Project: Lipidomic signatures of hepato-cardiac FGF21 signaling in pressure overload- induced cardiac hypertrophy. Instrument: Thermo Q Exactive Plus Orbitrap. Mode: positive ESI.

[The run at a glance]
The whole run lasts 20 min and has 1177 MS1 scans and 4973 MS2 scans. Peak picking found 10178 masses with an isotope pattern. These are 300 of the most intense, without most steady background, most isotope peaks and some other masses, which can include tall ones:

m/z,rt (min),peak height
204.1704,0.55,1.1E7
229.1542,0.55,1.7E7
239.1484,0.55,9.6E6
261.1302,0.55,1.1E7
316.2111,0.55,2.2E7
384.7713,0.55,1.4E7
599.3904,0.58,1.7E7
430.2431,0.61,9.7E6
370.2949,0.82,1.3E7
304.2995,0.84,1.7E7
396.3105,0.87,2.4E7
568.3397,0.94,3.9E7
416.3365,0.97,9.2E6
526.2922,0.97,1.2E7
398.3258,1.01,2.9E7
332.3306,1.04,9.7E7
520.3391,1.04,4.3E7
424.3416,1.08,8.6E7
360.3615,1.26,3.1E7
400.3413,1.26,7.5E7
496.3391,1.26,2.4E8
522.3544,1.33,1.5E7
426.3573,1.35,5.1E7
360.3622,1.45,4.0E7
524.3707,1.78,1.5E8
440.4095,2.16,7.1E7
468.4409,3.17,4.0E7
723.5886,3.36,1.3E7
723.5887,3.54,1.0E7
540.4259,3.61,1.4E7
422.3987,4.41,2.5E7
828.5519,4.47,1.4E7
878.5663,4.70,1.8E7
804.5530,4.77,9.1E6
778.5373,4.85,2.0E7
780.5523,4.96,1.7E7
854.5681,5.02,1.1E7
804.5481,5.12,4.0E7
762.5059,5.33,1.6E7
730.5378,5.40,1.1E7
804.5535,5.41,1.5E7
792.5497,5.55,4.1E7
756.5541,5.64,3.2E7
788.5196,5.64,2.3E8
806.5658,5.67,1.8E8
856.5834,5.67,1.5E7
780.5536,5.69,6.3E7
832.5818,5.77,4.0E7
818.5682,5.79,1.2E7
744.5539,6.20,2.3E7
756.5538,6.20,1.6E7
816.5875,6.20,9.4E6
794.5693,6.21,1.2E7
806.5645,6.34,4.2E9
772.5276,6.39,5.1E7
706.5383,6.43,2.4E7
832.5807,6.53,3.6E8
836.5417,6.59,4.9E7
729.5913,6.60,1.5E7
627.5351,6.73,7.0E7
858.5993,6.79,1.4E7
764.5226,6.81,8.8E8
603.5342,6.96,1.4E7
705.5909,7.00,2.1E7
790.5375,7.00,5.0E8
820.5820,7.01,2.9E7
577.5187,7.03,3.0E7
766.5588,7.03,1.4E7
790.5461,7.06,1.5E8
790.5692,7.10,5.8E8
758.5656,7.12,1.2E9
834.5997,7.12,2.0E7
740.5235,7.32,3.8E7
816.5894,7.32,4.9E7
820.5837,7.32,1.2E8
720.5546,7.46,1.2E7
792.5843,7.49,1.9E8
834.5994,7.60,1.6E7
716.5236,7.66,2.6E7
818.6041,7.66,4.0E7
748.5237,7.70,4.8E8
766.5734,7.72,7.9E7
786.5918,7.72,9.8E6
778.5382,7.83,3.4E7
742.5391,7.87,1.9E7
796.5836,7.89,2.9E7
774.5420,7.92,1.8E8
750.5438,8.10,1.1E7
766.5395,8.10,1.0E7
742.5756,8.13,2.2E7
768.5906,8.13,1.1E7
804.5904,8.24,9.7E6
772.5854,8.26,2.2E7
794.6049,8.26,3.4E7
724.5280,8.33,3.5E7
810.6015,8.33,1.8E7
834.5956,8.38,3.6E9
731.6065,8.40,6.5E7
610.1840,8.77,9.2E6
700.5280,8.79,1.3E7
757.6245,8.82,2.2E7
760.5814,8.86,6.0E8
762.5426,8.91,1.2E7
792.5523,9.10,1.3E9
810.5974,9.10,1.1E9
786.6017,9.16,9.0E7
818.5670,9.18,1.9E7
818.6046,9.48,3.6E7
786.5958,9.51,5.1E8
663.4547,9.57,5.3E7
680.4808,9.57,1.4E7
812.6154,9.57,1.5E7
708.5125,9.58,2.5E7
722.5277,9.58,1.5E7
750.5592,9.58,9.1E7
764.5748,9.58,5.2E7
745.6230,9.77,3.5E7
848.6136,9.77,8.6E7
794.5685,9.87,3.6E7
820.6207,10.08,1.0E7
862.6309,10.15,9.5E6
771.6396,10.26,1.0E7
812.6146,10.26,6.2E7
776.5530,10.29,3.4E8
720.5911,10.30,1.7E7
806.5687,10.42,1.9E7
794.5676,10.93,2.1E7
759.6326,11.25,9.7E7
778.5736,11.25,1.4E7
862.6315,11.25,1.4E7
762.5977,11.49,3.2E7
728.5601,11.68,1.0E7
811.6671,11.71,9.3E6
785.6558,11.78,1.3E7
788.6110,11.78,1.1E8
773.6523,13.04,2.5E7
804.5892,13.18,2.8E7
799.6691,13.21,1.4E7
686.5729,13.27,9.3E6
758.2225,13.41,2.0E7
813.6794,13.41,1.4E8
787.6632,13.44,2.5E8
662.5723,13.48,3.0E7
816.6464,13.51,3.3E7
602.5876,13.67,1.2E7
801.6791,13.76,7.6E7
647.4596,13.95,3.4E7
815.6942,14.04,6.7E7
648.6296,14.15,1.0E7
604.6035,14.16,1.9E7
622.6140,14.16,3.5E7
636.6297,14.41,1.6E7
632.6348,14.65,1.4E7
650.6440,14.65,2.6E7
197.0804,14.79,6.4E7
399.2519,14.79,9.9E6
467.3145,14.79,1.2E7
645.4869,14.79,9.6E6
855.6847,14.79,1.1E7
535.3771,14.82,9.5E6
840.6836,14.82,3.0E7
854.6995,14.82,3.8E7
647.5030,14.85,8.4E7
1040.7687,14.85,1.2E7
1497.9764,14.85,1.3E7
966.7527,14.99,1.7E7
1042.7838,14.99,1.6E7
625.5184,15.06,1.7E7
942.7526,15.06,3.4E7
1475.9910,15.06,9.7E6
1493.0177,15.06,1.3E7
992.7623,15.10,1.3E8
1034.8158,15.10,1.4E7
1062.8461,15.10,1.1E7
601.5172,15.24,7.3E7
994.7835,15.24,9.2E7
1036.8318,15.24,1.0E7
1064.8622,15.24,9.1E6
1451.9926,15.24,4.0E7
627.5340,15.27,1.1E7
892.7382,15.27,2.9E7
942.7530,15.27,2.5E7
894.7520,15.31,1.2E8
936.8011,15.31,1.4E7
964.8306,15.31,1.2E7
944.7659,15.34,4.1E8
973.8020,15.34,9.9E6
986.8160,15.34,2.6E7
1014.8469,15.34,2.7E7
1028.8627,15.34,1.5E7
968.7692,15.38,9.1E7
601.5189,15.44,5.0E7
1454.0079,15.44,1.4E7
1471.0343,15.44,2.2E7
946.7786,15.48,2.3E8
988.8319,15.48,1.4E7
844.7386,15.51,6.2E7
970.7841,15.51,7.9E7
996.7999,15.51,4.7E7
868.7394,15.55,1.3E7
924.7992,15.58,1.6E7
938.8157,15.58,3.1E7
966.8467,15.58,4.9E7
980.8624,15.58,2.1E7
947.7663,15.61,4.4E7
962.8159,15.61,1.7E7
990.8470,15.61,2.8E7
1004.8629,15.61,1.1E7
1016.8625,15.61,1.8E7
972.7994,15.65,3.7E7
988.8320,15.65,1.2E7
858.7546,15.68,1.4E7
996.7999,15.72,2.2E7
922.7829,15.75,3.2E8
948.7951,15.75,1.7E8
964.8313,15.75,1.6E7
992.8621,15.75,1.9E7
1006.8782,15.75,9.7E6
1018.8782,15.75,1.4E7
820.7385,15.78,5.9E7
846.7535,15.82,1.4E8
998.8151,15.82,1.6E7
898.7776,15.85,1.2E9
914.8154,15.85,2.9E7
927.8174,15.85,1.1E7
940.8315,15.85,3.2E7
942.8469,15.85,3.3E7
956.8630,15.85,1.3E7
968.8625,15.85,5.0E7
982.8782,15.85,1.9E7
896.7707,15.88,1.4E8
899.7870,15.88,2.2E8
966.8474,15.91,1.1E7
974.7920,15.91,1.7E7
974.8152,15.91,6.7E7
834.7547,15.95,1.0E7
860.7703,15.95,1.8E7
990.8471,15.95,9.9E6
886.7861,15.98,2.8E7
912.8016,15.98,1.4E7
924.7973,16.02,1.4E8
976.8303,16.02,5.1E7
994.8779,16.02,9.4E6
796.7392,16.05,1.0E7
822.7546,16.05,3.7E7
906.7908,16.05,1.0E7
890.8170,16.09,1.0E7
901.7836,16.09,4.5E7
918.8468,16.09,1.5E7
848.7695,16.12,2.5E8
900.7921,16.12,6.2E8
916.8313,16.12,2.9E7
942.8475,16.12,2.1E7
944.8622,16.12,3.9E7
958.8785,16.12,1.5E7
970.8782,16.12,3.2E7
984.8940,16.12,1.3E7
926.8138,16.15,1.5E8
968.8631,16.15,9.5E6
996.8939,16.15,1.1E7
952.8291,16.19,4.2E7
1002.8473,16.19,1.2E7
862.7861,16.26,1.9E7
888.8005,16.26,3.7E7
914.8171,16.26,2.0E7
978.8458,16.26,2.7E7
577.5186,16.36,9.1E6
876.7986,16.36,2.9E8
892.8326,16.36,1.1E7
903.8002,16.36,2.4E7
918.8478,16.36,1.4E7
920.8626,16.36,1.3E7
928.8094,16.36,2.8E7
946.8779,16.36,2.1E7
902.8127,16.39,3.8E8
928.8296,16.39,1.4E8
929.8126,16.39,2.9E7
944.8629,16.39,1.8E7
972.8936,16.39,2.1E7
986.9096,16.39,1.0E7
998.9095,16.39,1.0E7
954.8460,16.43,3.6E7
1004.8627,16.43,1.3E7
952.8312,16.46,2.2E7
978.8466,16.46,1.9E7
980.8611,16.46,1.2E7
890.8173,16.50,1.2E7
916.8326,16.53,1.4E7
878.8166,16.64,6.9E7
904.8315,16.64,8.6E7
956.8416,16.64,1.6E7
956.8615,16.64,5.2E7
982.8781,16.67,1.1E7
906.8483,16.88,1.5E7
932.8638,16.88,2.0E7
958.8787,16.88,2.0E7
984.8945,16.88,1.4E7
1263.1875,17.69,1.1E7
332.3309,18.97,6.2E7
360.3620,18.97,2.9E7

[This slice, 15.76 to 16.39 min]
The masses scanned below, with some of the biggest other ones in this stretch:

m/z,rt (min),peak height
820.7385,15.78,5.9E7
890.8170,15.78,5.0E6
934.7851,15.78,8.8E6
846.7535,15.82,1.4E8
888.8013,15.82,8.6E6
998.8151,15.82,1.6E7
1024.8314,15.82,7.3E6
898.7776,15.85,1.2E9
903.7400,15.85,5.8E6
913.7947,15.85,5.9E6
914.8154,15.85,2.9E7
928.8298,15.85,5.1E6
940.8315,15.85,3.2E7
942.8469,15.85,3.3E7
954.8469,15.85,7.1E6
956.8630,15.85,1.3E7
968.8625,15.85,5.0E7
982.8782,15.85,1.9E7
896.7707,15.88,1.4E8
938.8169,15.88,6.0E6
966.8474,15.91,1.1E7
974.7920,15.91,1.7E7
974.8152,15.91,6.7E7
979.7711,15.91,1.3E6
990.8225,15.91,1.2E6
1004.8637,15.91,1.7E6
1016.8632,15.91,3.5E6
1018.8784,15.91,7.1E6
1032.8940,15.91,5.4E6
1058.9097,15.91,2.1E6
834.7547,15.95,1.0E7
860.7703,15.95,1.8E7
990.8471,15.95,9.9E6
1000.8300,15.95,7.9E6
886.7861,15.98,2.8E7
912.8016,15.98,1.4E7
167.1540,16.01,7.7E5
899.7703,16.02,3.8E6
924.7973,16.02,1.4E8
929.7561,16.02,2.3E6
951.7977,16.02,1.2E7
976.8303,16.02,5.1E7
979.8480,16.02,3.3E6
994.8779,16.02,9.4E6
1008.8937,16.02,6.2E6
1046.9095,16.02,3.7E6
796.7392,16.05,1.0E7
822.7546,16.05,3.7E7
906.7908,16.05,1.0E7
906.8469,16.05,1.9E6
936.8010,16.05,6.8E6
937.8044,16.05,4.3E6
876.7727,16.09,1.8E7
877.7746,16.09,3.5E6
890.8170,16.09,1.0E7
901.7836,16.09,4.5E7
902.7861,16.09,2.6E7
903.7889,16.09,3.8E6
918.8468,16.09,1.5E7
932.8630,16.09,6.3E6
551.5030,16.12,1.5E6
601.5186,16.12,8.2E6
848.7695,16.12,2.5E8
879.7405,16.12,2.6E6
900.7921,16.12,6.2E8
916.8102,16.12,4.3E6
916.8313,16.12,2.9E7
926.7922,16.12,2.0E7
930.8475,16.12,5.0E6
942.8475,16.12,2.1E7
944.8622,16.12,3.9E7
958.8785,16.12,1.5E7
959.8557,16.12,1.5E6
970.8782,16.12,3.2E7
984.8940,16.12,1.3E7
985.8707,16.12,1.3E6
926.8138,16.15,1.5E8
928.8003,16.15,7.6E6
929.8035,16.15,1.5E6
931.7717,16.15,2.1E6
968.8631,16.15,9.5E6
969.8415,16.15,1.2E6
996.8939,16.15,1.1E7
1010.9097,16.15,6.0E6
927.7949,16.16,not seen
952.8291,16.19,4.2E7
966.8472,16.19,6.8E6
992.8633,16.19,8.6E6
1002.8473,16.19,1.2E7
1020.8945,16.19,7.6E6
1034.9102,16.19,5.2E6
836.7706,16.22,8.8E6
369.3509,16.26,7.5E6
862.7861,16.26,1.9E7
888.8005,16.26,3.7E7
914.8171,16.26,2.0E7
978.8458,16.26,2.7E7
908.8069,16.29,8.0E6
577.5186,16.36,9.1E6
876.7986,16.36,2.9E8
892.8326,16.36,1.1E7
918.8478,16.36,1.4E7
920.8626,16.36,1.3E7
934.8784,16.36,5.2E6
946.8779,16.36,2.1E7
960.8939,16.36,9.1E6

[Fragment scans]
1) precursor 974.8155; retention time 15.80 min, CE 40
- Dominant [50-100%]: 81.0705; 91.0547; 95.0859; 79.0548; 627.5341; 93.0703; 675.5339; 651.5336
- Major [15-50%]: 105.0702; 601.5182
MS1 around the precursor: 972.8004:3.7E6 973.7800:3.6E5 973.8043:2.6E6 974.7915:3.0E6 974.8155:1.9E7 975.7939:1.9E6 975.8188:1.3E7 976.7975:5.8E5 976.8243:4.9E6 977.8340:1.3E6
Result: triacylglycerol; TG 60:9; C63H104O6; [M+NH4]+.
Peaks:
675.5339 = C45H71O4+
651.5336 = C43H71O4+
627.5341 = C41H71O4+
601.5182 = C39H69O4+
105.0702 = C8H9+
95.0859 = C7H11+
93.0703 = C7H9+
91.0547 = C7H7+
81.0705 = C6H9+
79.0548 = C6H7+

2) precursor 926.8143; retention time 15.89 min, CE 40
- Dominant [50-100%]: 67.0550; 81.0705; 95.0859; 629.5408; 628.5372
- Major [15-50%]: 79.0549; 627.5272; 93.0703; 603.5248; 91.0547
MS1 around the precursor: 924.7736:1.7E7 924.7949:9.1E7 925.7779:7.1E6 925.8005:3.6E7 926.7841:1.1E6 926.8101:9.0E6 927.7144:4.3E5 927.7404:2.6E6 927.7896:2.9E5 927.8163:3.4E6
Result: Tentative composition C59H108NO6+.
Peaks:
629.5408 = C40H71NO4+•
627.5272 = C40H69NO4+•
603.5248 = C38H69NO4+•
95.0859 = C7H11+
93.0703 = C7H9+
91.0547 = C7H7+
81.0705 = C6H9+
79.0549 = C6H7+
67.0550 = C5H7+

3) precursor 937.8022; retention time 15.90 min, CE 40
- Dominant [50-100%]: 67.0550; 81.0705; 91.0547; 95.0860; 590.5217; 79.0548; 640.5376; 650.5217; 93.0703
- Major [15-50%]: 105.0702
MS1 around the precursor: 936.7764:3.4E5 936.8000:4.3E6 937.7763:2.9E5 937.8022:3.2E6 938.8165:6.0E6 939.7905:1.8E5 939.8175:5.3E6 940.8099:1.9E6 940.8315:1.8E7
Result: Fragments with one fitting formula: 105.0702 C8H9+, 95.0860 C7H11+, 93.0703 C7H9+, 91.0547 C7H7+, 81.0705 C6H9+, 79.0548 C6H7+, 67.0550 C5H7+. Commonly read as 91.0547 (benzyl or tropylium), though other structures fit. Formula: undetermined. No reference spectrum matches.

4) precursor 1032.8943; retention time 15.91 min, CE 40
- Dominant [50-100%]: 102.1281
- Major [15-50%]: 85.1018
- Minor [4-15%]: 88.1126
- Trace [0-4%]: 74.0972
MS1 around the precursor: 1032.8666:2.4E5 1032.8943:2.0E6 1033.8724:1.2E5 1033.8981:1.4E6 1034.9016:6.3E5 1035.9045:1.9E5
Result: Tentative composition C67H118NO6+. Likely class: Glycerolipids.
Peaks:
85.1018 = C6H13+

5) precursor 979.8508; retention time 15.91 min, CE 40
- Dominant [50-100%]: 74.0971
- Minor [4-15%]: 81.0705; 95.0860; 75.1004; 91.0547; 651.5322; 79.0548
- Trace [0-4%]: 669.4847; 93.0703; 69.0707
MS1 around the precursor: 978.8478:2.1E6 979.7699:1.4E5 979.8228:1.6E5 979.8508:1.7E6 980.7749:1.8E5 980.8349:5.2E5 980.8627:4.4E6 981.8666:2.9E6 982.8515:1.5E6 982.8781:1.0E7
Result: The ion is C63H112NO6+. Likely class: Glycerolipids. What was isolated is the M+1 isotope of that ion.

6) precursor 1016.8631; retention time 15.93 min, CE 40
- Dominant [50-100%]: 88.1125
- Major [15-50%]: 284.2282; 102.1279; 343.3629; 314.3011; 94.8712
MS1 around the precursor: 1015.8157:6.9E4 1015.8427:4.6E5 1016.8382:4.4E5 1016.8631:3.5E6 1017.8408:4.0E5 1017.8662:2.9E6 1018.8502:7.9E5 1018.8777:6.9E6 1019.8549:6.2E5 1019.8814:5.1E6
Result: Tentative composition C66H114NO6+.

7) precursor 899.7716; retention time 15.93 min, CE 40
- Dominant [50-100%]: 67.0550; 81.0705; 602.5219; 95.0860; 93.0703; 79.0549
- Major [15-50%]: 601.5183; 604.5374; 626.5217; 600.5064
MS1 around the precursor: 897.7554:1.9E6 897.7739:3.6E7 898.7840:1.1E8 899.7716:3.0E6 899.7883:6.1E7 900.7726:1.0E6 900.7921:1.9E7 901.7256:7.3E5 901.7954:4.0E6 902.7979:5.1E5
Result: Fragments with one fitting formula: 95.0860 C7H11+, 93.0703 C7H9+, 81.0705 C6H9+, 79.0549 C6H7+, 67.0550 C5H7+. Formula: undetermined. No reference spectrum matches. The spectrum may be mixed.

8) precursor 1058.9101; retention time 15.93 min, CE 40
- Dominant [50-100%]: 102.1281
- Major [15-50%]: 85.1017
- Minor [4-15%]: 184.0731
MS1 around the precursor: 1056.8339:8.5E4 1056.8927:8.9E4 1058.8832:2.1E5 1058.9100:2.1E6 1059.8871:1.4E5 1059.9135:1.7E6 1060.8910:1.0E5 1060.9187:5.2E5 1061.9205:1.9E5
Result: Fragments with one fitting formula: 102.1281 C6H16N+, 85.1017 C6H13+. Formula: undetermined. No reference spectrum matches.

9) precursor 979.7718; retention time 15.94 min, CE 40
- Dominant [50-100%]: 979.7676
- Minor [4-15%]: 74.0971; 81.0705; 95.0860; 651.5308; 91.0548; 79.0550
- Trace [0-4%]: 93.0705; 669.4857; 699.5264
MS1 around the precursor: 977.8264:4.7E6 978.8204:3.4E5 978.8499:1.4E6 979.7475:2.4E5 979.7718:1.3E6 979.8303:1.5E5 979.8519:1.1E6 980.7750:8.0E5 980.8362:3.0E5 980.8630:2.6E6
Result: Comes out with scan 1, and the two masses fit one molecule, C63H104O6, as [M+NH4]+ there and [M+Na]+ here. Going by this scan only: Fragments with one fitting formula: 95.0860 C7H11+, 93.0705 C7H9+, 91.0548 C7H7+, 81.0705 C6H9+, 79.0550 C6H7+, 74.0971 C4H12N+. Commonly read as 91.0548 (benzyl or tropylium), though other structures fit. Formula: undetermined. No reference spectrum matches. The spectrum may be mixed.

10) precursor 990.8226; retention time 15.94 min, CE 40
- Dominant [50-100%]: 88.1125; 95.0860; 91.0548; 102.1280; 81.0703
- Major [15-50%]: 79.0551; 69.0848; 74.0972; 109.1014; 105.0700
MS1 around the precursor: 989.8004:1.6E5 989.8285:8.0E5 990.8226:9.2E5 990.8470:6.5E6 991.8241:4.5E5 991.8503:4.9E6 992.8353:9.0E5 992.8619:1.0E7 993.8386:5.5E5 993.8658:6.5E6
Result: Fragments with one fitting formula: 109.1014 C8H13+, 105.0700 C8H9+, 102.1280 C6H16N+, 95.0860 C7H11+, 91.0548 C7H7+, 88.1125 C5H14N+, 81.0703 C6H9+, 79.0551 C6H7+, 74.0972 C4H12N+. Commonly read as 91.0548 (benzyl or tropylium), though other structures fit. Formula: undetermined. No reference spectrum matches. The spectrum may be mixed.

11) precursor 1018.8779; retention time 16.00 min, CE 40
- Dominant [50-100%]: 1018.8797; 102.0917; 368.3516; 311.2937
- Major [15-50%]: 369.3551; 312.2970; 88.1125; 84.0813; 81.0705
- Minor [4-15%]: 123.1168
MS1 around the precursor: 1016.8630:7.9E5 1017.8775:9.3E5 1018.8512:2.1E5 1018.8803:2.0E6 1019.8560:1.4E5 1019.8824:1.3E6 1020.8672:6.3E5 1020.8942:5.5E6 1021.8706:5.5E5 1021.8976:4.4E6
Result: Tentative composition C66H116NO6+. A better scan would help confirm this.
Peaks:
1018.8797 = precursor
369.3551 = C27H45+
368.3516 = C23H46NO2+
311.2937 = C20H39O2+
123.1168 = C9H15+
81.0705 = C6H9+

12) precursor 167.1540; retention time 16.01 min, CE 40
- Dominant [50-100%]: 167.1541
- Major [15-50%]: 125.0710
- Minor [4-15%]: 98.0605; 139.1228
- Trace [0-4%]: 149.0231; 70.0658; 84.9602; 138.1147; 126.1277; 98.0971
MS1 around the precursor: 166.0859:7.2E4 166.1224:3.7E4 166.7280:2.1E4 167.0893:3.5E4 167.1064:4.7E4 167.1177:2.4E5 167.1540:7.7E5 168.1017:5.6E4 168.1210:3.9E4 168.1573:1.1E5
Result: Tentative composition C10H19N2+.

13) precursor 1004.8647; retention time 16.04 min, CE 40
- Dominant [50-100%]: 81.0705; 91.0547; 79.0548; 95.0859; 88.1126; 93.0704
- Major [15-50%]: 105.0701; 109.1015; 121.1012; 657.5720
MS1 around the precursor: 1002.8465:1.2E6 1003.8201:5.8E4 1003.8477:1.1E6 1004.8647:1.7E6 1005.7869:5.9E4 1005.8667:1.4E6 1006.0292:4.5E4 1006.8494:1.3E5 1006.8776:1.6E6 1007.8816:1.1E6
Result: Tentative composition C65H114NO6+.
Peaks:
657.5720 = C42H75NO4+•
121.1012 = C9H13+
109.1015 = C8H13+
105.0701 = C8H9+
95.0859 = C7H11+
93.0704 = C7H9+
91.0547 = C7H7+
81.0705 = C6H9+
79.0548 = C6H7+

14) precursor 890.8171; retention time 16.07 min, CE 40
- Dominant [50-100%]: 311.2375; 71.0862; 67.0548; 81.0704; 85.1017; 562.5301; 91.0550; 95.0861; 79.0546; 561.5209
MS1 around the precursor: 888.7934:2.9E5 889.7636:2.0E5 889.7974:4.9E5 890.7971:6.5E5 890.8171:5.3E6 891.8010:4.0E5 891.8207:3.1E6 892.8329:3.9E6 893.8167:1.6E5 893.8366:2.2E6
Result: Tentative composition C56H108NO6+.
Peaks:
311.2375 = C22H31O+
95.0861 = C7H11+
91.0550 = C7H7+
85.1017 = C6H13+
81.0704 = C6H9+
79.0546 = C6H7+
71.0862 = C5H11+
67.0548 = C5H7+

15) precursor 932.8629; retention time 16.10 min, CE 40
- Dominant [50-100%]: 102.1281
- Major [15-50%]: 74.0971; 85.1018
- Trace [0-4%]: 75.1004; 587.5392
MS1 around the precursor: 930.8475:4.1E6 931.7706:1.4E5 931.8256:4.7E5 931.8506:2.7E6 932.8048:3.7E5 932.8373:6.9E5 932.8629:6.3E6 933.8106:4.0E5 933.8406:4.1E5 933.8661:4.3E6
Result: Tentative composition C59H114NO6+.
Peaks:
85.1018 = C6H13+

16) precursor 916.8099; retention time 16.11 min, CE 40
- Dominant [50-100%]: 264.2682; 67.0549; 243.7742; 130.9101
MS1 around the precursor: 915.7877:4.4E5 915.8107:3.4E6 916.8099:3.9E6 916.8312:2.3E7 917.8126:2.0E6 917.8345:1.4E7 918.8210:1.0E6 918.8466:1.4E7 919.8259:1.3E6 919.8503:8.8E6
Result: Tentative composition C58H108NO6+. What was isolated is the M+2 isotope of that ion. The spectrum may be mixed.

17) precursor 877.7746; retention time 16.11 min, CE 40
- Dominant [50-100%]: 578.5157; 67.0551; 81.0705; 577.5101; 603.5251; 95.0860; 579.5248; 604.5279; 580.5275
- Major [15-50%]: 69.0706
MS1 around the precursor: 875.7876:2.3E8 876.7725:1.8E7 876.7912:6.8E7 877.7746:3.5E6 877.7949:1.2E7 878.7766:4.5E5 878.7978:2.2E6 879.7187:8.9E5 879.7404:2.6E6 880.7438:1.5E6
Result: Fragments with one fitting formula: 95.0860 C7H11+, 81.0705 C6H9+, 69.0706 C5H9+, 67.0551 C5H7+. Formula: undetermined. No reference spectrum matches. The spectrum may be mixed.

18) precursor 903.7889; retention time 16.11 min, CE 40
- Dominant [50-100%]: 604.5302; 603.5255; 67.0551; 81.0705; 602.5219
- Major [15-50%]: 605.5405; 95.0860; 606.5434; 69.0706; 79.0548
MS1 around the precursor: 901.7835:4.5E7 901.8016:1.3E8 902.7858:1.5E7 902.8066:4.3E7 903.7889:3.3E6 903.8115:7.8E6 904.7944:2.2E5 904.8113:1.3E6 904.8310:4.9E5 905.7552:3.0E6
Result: Fragments with one fitting formula: 95.0860 C7H11+, 81.0705 C6H9+, 79.0548 C6H7+, 69.0706 C5H9+, 67.0551 C5H7+. Formula: undetermined. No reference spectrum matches. The spectrum may be mixed.

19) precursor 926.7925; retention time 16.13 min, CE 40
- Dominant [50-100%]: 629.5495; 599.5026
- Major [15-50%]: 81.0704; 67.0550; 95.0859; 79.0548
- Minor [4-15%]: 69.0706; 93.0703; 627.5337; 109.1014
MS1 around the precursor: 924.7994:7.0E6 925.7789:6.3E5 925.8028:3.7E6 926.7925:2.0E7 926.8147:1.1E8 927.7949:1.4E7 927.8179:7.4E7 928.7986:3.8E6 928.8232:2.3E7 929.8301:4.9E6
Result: Fragments with one fitting formula: 109.1014 C8H13+, 95.0859 C7H11+, 93.0703 C7H9+, 81.0704 C6H9+, 79.0548 C6H7+, 69.0706 C5H9+, 67.0550 C5H7+. Formula: undetermined. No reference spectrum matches. The spectrum may be mixed.

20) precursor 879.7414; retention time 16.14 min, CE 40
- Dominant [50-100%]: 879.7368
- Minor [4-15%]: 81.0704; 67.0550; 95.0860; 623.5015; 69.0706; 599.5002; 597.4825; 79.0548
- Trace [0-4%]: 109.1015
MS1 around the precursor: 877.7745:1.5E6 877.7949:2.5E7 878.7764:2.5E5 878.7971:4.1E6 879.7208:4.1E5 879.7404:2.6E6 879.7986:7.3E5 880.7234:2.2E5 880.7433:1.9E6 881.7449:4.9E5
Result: Fragments with one fitting formula: 109.1015 C8H13+, 95.0860 C7H11+, 81.0704 C6H9+, 79.0548 C6H7+, 69.0706 C5H9+, 67.0550 C5H7+. Formula: undetermined. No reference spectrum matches.

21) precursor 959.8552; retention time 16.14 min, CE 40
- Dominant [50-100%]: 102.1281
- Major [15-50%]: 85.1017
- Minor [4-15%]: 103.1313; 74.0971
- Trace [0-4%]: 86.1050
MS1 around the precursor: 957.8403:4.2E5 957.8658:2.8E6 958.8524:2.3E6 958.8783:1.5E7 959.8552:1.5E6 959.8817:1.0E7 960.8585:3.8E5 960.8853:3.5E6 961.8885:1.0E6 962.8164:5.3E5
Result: Fragments with one fitting formula: 102.1281 C6H16N+, 85.1017 C6H13+, 74.0971 C4H12N+. Formula: undetermined. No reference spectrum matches. The spectrum may be mixed.

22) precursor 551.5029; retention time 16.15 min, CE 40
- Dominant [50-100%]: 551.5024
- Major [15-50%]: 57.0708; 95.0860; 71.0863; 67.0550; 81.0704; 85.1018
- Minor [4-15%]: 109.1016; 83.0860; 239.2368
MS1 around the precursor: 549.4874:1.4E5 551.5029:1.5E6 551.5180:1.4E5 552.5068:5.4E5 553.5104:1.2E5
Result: Tentative composition C35H67O4+.
Peaks:
551.5024 = precursor
239.2368 = C16H31O+
109.1016 = C8H13+
95.0860 = C7H11+
85.1018 = C6H13+
83.0860 = C6H11+
81.0704 = C6H9+
71.0863 = C5H11+
67.0550 = C5H7+
57.0708 = C4H9+

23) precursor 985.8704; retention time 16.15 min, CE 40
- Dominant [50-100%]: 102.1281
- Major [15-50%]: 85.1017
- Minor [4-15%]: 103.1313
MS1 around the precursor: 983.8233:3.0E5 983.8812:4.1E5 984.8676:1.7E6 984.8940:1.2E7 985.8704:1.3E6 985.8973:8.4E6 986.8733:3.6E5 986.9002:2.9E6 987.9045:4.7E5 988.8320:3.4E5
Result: Fragments with one fitting formula: 102.1281 C6H16N+, 85.1017 C6H13+. Formula: undetermined. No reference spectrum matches. The spectrum may be mixed.

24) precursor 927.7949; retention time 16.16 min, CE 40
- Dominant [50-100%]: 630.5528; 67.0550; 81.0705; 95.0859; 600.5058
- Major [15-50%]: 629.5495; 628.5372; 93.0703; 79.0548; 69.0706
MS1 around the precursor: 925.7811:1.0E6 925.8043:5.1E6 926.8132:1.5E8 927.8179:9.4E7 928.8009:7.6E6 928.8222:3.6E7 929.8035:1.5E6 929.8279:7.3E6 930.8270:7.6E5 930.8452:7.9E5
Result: Fragments with one fitting formula: 95.0859 C7H11+, 93.0703 C7H9+, 81.0705 C6H9+, 79.0548 C6H7+, 69.0706 C5H9+, 67.0550 C5H7+. Formula: undetermined. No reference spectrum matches.

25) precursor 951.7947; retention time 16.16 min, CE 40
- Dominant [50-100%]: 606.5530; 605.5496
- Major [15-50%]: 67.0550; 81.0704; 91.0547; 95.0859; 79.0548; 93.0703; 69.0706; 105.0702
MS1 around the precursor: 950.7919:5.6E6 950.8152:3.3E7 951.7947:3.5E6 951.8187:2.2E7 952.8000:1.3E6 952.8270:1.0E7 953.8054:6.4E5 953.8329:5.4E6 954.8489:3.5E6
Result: Fragments with one fitting formula: 105.0702 C8H9+, 95.0859 C7H11+, 93.0703 C7H9+, 91.0547 C7H7+, 81.0704 C6H9+, 79.0548 C6H7+, 69.0706 C5H9+, 67.0550 C5H7+. Commonly read as 91.0547 (benzyl or tropylium), though other structures fit. Formula: undetermined. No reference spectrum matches. The spectrum may be mixed.

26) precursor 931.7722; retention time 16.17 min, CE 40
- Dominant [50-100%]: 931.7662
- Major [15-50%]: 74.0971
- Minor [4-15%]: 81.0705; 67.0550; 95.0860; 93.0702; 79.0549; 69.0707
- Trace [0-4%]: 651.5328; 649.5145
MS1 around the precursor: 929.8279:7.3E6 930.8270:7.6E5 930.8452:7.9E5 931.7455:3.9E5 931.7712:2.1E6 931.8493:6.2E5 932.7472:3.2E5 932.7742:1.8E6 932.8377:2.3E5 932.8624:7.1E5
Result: Fragments with one fitting formula: 95.0860 C7H11+, 93.0702 C7H9+, 81.0705 C6H9+, 79.0549 C6H7+, 74.0971 C4H12N+, 69.0707 C5H9+, 67.0550 C5H7+. Formula: undetermined. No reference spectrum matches.

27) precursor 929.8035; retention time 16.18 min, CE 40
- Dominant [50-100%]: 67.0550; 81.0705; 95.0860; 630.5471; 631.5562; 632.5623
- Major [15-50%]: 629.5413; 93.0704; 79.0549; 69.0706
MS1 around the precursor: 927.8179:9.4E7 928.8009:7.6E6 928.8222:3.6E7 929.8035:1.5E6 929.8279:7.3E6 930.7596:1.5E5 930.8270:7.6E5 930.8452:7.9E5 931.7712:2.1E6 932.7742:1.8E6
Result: Fragments with one fitting formula: 95.0860 C7H11+, 93.0704 C7H9+, 81.0705 C6H9+, 79.0549 C6H7+, 69.0706 C5H9+, 67.0550 C5H7+. Formula: undetermined. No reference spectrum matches. The spectrum may be mixed.

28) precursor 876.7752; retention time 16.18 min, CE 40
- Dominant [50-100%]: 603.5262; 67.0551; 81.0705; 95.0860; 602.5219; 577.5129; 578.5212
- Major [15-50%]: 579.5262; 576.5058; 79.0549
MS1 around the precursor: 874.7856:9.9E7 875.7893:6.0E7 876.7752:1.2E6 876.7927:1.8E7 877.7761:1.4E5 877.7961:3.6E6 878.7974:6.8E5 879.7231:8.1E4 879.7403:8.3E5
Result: Fragments with one fitting formula: 95.0860 C7H11+, 81.0705 C6H9+, 79.0549 C6H7+, 67.0551 C5H7+. Formula: undetermined. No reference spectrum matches. The spectrum may be mixed.

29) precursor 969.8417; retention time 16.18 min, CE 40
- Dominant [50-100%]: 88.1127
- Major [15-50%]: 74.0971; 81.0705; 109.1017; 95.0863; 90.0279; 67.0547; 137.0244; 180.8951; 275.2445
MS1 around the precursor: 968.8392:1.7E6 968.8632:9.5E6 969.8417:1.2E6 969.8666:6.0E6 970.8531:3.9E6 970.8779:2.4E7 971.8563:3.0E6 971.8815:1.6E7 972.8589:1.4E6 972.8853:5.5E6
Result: Fragments with one fitting formula: 109.1017 C8H13+, 95.0863 C7H11+, 88.1127 C5H14N+, 81.0705 C6H9+, 74.0971 C4H12N+, 67.0547 C5H7+. Formula: undetermined. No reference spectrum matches. The spectrum may be mixed.

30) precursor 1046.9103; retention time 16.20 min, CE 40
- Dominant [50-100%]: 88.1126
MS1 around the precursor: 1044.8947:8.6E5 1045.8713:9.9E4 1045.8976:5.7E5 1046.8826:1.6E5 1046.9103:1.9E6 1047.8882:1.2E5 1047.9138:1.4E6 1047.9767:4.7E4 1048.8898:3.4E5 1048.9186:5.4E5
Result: Tentative composition C68H120NO6+. A better scan would help confirm this.

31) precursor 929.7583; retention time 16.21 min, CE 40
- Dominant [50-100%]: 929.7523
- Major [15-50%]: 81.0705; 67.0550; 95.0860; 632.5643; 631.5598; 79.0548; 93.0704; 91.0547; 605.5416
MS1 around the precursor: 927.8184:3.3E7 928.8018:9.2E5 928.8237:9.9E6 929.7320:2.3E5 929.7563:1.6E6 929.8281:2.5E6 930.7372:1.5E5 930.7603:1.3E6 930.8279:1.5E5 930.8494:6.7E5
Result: Fragments with one fitting formula: 95.0860 C7H11+, 93.0704 C7H9+, 91.0547 C7H7+, 81.0705 C6H9+, 79.0548 C6H7+, 67.0550 C5H7+. Commonly read as 91.0547 (benzyl or tropylium), though other structures fit. Formula: undetermined. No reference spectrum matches. The spectrum may be mixed.

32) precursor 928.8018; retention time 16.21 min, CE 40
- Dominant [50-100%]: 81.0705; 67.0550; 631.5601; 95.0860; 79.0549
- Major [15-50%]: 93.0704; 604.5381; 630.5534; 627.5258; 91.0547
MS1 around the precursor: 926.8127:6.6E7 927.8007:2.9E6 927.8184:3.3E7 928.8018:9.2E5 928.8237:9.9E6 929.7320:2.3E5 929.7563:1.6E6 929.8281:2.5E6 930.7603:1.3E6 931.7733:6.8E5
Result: Fragments with one fitting formula: 95.0860 C7H11+, 93.0704 C7H9+, 91.0547 C7H7+, 81.0705 C6H9+, 79.0549 C6H7+, 67.0550 C5H7+. Commonly read as 91.0547 (benzyl or tropylium), though other structures fit. Formula: undetermined. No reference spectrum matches. The spectrum may be mixed.

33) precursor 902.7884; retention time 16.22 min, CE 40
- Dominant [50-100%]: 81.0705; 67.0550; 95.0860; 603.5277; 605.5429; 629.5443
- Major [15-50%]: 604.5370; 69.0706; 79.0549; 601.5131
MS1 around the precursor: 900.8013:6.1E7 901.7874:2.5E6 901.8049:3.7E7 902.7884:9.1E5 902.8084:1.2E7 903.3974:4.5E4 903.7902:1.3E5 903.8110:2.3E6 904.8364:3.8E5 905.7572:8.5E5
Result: Fragments with one fitting formula: 95.0860 C7H11+, 81.0705 C6H9+, 79.0549 C6H7+, 69.0706 C5H9+, 67.0550 C5H7+. Formula: undetermined. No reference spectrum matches. The spectrum may be mixed.

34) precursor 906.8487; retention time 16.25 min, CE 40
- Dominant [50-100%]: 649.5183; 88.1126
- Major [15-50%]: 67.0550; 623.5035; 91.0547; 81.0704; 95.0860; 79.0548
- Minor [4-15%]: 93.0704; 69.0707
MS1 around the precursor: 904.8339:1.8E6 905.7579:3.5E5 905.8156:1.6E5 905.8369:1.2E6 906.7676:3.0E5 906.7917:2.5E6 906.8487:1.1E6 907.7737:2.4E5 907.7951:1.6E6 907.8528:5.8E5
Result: The ion is C57H112NO6+. Likely class: Glycerolipids. A better scan would help confirm this. The spectrum may be mixed.
Peaks:
95.0860 = C7H11+
93.0704 = C7H9+
91.0547 = C7H7+
81.0704 = C6H9+
79.0548 = C6H7+
69.0707 = C5H9+
67.0550 = C5H7+

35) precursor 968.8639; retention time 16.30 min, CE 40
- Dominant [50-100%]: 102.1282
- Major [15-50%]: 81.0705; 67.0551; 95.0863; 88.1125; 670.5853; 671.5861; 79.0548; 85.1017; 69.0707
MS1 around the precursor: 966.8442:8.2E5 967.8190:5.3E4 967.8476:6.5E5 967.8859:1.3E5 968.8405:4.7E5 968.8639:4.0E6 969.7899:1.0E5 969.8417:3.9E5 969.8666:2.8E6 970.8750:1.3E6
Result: Tentative composition C62H114NO6+. A better scan would help confirm this.
Peaks:
671.5861 = C43H77NO4+•
95.0863 = C7H11+
85.1017 = C6H13+
81.0705 = C6H9+
79.0548 = C6H7+
69.0707 = C5H9+
67.0551 = C5H7+

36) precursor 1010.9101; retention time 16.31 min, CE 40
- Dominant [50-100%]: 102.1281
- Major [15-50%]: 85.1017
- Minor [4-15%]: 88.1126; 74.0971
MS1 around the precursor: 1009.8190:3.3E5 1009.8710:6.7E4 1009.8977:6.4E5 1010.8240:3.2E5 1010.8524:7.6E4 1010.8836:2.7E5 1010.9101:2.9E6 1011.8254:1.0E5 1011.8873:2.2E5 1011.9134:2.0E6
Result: The ion is C65H120NO6+. Likely class: Glycerolipids. A better scan would help confirm this.
Peaks:
85.1017 = C6H13+

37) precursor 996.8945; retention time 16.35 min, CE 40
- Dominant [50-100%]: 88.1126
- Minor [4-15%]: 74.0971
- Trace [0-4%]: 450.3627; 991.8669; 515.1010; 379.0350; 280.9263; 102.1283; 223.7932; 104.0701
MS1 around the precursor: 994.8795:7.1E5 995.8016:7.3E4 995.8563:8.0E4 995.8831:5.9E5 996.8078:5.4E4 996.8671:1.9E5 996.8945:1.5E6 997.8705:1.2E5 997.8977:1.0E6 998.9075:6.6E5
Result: Tentative composition C64H118NO6+. Likely class: Glycerolipids.

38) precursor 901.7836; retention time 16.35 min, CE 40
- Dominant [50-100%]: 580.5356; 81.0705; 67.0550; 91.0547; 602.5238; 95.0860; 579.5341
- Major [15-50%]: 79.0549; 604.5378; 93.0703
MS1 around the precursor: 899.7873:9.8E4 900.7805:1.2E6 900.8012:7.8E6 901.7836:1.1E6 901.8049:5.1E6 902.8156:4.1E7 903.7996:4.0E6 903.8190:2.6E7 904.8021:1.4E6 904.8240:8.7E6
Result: Fragments with one fitting formula: 95.0860 C7H11+, 93.0703 C7H9+, 91.0547 C7H7+, 81.0705 C6H9+, 79.0549 C6H7+, 67.0550 C5H7+. Commonly read as 91.0547 (benzyl or tropylium), though other structures fit. Formula: undetermined. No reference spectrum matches. The spectrum may be mixed.

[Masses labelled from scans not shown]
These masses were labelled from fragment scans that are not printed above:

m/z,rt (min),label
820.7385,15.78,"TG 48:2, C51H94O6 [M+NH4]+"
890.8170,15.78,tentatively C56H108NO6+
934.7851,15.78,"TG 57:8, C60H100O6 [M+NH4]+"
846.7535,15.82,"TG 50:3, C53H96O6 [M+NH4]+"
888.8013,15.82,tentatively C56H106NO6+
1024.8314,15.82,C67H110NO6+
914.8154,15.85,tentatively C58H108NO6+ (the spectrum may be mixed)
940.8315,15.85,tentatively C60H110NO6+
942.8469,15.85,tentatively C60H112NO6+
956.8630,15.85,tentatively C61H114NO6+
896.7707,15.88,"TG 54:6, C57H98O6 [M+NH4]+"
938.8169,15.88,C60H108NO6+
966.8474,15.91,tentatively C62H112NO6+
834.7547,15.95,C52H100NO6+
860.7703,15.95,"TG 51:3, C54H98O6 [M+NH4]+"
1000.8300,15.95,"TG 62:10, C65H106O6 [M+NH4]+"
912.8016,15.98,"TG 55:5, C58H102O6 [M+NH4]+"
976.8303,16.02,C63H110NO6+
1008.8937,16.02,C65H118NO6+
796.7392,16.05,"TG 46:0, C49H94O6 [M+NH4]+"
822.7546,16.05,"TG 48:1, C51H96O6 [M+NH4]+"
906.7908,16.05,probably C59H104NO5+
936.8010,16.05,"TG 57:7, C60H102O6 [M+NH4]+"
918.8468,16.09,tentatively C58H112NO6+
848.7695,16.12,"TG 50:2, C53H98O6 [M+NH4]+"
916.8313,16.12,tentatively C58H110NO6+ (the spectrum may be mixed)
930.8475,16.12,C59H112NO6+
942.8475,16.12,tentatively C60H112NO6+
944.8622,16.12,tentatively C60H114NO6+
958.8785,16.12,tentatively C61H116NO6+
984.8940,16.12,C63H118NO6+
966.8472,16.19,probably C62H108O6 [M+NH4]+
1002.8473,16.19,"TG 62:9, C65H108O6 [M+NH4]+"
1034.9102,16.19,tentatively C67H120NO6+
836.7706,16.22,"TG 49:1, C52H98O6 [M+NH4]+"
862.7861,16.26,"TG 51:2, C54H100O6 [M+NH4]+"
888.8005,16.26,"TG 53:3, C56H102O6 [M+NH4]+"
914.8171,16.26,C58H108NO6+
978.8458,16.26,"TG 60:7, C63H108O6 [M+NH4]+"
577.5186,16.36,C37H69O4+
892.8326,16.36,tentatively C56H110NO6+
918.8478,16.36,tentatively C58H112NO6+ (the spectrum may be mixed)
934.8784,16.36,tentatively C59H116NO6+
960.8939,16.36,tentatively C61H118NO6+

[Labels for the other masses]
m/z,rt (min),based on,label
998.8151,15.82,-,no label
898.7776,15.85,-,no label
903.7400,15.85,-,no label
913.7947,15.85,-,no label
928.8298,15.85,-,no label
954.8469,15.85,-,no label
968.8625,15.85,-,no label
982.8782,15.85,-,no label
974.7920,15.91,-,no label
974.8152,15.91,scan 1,"TG 60:9, C63H104O6 [M+NH4]+"
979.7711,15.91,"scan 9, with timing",probably [M+Na]+ of the molecule that gives 974.8152 (TG 60:9)
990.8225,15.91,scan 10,no label
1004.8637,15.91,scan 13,tentatively C65H114NO6+
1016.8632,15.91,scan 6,tentatively C66H114NO6+
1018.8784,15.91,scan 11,tentatively C66H116NO6+
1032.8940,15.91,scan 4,tentatively C67H118NO6+
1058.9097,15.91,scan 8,no label
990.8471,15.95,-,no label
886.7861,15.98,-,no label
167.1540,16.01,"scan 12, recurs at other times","tentatively C10H19N2+ (perhaps background, or a peak's tail)"
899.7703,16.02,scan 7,no label
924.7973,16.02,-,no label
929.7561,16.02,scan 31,no label
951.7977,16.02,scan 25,no label
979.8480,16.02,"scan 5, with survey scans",probably an isotope peak of 976.8303
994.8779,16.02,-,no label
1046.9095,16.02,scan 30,tentatively C68H120NO6+
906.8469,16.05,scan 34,probably C57H112NO6+ (the spectrum may be mixed)
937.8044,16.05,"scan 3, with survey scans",probably an isotope peak of 936.8010
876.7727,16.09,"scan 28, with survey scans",probably an isotope peak of 874.7822
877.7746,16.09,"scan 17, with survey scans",probably an isotope peak of 874.7822
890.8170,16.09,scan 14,tentatively C56H108NO6+
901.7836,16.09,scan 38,no label
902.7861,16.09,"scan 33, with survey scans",probably an isotope peak of 901.7836
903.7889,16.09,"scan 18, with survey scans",probably an isotope peak of 901.7836
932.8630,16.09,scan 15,tentatively C59H114NO6+
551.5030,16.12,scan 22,tentatively C35H67O4+
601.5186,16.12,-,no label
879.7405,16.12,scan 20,no label
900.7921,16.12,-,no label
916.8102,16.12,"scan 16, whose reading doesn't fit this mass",no label
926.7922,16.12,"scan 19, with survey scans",probably an isotope peak of 924.7973
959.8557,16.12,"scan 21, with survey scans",probably an isotope peak of 958.8525
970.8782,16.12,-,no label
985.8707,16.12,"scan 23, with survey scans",probably an isotope peak of 984.8676
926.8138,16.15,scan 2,tentatively C59H108NO6+
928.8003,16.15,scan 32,no label
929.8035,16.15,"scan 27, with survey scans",probably an isotope peak of 928.8003
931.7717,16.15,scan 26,no label
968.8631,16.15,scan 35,tentatively C62H114NO6+
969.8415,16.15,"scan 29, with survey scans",probably an isotope peak of 966.8472
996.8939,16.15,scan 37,tentatively C64H118NO6+
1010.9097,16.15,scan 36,probably C65H120NO6+
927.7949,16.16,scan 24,no label
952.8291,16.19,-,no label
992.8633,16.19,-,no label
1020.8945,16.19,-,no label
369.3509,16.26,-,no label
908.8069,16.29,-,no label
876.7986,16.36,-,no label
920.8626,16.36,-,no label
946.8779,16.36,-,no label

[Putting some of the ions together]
- At 15.91 min, 2 masses probably come from one molecule, TG 60:9 (C63H104O6): 974.8152 [M+NH4]+ and 979.7711 [M+Na]+.